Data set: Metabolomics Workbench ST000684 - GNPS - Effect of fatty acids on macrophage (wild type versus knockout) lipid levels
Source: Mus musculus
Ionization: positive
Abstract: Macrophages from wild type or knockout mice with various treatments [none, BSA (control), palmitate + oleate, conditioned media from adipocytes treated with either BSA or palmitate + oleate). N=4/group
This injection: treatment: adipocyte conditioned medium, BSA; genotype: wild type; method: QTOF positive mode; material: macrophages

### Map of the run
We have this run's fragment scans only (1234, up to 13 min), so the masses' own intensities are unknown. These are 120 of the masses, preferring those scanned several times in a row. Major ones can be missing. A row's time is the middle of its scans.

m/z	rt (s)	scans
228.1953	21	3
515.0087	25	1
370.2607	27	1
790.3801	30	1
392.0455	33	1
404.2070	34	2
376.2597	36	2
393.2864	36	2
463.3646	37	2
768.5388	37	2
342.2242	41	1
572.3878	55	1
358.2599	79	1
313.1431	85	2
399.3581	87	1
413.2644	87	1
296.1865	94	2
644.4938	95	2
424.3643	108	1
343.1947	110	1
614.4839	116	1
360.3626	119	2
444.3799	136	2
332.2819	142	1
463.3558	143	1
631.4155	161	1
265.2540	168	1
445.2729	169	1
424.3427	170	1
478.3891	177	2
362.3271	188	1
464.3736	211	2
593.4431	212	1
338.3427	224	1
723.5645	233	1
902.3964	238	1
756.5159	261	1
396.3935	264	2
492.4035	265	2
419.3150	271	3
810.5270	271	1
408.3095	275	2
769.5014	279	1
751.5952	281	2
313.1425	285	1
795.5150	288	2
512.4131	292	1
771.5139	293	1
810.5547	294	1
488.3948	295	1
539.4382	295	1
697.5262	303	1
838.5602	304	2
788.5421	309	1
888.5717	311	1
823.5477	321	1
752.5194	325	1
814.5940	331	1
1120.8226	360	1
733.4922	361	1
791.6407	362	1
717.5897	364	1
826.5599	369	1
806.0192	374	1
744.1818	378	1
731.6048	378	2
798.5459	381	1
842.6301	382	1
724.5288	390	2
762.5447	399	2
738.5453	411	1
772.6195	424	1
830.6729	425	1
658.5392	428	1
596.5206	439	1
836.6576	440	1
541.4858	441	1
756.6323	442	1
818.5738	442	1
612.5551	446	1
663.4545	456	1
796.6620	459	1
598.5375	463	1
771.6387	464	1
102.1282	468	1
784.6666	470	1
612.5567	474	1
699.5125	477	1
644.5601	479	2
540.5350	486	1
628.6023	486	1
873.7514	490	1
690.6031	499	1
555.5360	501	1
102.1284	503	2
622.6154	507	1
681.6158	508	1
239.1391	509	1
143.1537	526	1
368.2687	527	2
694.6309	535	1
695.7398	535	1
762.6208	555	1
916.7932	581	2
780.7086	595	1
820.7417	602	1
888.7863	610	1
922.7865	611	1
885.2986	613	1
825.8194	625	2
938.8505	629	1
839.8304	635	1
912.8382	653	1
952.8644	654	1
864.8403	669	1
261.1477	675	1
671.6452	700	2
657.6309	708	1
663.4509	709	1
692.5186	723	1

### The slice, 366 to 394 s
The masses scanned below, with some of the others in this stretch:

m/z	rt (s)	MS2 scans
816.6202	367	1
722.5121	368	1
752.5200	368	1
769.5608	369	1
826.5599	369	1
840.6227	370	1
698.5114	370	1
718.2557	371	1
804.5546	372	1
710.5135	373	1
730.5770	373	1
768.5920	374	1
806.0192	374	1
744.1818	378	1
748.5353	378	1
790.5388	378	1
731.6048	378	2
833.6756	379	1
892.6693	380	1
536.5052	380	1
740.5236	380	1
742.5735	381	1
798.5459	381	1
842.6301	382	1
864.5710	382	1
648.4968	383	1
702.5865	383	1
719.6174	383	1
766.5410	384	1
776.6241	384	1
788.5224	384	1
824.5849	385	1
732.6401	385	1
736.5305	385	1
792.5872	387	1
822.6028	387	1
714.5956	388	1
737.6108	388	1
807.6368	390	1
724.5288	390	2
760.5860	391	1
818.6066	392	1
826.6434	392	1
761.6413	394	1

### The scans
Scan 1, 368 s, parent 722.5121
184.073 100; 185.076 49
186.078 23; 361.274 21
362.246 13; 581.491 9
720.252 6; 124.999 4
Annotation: The ion is C41H73NO7P+. Confidence 0.99.
Fragment ions:
124.999 C2H6O4P+
184.073 C5H15NO4P+
361.274 C23H37O3+

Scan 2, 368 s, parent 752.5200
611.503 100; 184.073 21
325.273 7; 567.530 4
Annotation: The ion is C42H75NO8P+. Confidence 1.00. Likely class: Glycerophospholipids.
Fragment ions:
184.073 C5H15NO4P+
325.273 C20H37O3+
611.503 C40H67O4+

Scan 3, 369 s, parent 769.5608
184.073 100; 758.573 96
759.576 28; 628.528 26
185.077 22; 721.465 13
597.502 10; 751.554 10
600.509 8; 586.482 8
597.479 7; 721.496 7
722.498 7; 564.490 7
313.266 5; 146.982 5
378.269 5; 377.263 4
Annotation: The ion is C41H83KN2O6P+. Another ion of the same compound would help confirm this.

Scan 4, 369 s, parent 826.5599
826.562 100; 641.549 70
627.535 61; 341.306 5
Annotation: Level 3: PS 39:4 | C45H80NO10P | [M+H]+.
Fragment ions:
341.306 C21H41O3+
627.535 C41H71O4+
641.549 C42H73O4+
826.562 C45H81NO10P+ (precursor)

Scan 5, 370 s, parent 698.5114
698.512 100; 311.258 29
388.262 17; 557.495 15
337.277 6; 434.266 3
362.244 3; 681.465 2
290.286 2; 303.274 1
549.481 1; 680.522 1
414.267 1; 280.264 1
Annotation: A weak lead: PE O-34:4, C39H72NO7P, [M+H]+. Confidence 0.64.
Fragment ions:
290.286 C20H36N+
311.258 C19H35O3+
337.277 C24H35N+•
362.244 C18H37NO4P+
388.262 C20H39NO4P+
434.266 C21H41NO6P+
557.495 C37H65O3+
698.512 C39H73NO7P+ (precursor)

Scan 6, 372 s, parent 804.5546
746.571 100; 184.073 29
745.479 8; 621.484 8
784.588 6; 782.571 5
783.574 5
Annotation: Best ion formula, uncertain: C46H79NO8P+.

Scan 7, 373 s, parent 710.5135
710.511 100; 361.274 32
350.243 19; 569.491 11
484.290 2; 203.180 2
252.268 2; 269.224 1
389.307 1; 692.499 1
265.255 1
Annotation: Best ion formula, uncertain: C40H73NO7P+.
Fragment ions:
203.180 C15H23+
252.268 C17H34N+
269.224 C20H29+
350.243 C17H37NO4P+
361.274 C23H37O3+
569.491 C38H65O3+
692.499 C40H71NO6P+ (loss of H2O)
710.511 C40H73NO7P+ (precursor)

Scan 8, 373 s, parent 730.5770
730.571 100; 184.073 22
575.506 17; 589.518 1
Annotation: Likely formula C41H80NO7P ([M+H]+, ion C41H81NO7P+). Confidence 0.77.
Fragment ions:
184.073 C5H15NO4P+
589.518 C38H69O4+
730.571 C41H81NO7P+ (precursor)

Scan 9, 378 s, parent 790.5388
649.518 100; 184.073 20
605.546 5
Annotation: Best ion formula, uncertain: C45H77NO8P+. Confidence 0.89.
Fragment ions:
184.073 C5H15NO4P+
649.518 C43H69O4+

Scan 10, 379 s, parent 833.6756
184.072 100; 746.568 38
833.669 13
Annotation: Likely formula C46H90NO8P ([M+NH4]+, ion C46H94N2O8P+). Confidence 0.87.
Fragment ions:
184.072 C5H15NO4P+
746.568 C41H81NO8P+ (loss of C5H13N)
833.669 C46H94N2O8P+ (precursor)

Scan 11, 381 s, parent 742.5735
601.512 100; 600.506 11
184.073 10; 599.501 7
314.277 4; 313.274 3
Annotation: Best ion formula, uncertain: C42H81NO7P+. A better scan would help confirm this. Confidence 0.65.
Fragment ions:
184.073 C5H15NO4P+
599.501 C39H67O4+

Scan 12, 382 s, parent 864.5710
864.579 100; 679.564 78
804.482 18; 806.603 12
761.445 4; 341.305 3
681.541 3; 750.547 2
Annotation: Fragments are those of a phosphatidylserine. Mass fits PS 42:6, C48H82NO10P, as [M+H]+.

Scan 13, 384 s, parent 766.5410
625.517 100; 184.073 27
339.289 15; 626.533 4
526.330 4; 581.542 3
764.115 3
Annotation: The ion is C43H77NO8P+.

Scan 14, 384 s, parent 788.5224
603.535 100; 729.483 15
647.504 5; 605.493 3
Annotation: Lipid PE 38:5 (C43H76NO8P, [M+Na]+); chains and positions are not fixed. Another ion of the same compound would help confirm this. Confidence 0.93.

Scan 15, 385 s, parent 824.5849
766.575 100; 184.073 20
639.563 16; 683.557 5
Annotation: Best ion formula, uncertain: C46H83NO9P+. A better scan would help confirm this. Confidence 0.73.
Fragment ions:
184.073 C5H15NO4P+
766.575 C44H81NO7P+ (loss of C2H2O2)

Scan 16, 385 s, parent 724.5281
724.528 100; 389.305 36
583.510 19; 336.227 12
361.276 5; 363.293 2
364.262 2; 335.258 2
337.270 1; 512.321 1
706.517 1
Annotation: Likely formula C41H74NO7P ([M+H]+, ion C41H75NO7P+). Confidence 1.00.
Fragment ions:
335.258 C21H35O3+
336.227 C16H35NO4P+
389.305 C25H41O3+
583.510 C39H67O3+
724.528 C41H75NO7P+ (precursor)

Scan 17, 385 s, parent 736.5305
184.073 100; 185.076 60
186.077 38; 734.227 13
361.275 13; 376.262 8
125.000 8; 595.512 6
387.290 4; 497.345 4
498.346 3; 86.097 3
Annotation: Best ion formula, uncertain: C42H75NO7P+. Confidence 0.82.
Fragment ions:
125.000 C2H6O4P+
184.073 C5H15NO4P+
361.275 C23H37O3+
595.512 C40H67O3+

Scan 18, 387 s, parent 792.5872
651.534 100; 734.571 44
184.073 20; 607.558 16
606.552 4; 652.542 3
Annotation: A weak lead: PC O-38:6, C46H82NO7P, [M+H]+. A better scan would help confirm this. Confidence 0.66.
Fragment ions:
184.073 C5H15NO4P+

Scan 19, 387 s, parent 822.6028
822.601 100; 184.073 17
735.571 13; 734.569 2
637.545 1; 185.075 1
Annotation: The ion is C47H85NO8P+. Confidence 0.91.
Fragment ions:
184.073 C5H15NO4P+
822.601 C47H85NO8P+ (precursor)

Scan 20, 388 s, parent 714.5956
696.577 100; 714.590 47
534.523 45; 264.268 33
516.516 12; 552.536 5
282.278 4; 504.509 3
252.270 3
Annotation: Likely formula C41H79NO8 ([M+H]+, ion C41H80NO8+). Confidence 0.99.
Fragment ions:
264.268 C18H34N+
282.278 C18H36NO+
516.516 C35H66NO+
534.523 C35H68NO2+
552.536 C35H70NO3+
696.577 C41H78NO7+ (loss of H2O)
714.590 C41H80NO8+ (precursor)

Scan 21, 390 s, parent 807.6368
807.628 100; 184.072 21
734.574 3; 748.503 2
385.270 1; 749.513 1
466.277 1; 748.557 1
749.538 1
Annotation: Best ion formula, uncertain: C45H89N2NaO6P+. Another ion of the same compound would help confirm this. Confidence 0.52.

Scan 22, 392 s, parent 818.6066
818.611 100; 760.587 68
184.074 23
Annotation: Best ion formula, uncertain: C48H85NO7P+. A better scan would help confirm this.

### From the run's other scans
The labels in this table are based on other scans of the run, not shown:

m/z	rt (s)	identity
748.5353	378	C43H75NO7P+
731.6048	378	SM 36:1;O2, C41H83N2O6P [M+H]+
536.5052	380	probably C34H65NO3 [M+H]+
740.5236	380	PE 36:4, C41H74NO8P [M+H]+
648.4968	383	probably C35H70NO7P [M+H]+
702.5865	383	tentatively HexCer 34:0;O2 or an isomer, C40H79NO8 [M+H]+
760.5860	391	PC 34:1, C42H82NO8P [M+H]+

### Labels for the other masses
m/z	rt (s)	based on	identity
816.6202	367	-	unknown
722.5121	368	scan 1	C41H73NO7P+
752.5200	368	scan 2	C42H75NO8P+
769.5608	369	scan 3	probably C41H83KN2O6P+
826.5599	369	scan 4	PS 39:4, C45H80NO10P [M+H]+
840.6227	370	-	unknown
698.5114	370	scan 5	tentatively PE O-34:4, C39H72NO7P [M+H]+
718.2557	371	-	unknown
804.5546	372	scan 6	tentatively C46H79NO8P+
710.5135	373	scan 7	tentatively C40H73NO7P+
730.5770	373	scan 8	probably C41H80NO7P [M+H]+
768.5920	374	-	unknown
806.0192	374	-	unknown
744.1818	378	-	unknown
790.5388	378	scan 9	tentatively C45H77NO8P+
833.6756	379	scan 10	probably C46H90NO8P [M+NH4]+
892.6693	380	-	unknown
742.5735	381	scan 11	tentatively C42H81NO7P+
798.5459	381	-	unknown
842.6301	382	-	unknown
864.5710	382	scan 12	PS 42:6, C48H82NO10P [M+H]+
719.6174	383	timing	probably [M+NH4]+ of the molecule that gives 702.5865 (tentatively HexCer 34:0;O2 or an isomer)
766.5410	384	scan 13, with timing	probably [M+H]+ of the molecule that gives 788.5224 (likely PE 38:5)
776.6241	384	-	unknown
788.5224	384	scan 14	likely PE 38:5, C43H76NO8P [M+Na]+
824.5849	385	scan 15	tentatively C46H83NO9P+
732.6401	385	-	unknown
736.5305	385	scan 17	tentatively C42H75NO7P+
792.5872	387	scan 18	tentatively PC O-38:6, C46H82NO7P [M+H]+
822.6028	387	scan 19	C47H85NO8P+
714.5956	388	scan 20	probably C41H79NO8 [M+H]+
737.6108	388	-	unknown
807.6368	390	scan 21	tentatively C45H89N2NaO6P+
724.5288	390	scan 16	probably C41H74NO7P [M+H]+
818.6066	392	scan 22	tentatively C48H85NO7P+
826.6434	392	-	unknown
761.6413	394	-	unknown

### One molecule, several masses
- At 383 s, 2 masses probably come from one molecule, tentatively HexCer 34:0;O2 or an isomer (C40H79NO8): 702.5865 [M+H]+ and 719.6174 [M+NH4]+.
- At 384 s, 2 masses probably come from one molecule, likely PE 38:5 (C43H76NO8P): 788.5224 [M+Na]+ and 766.5410 [M+H]+.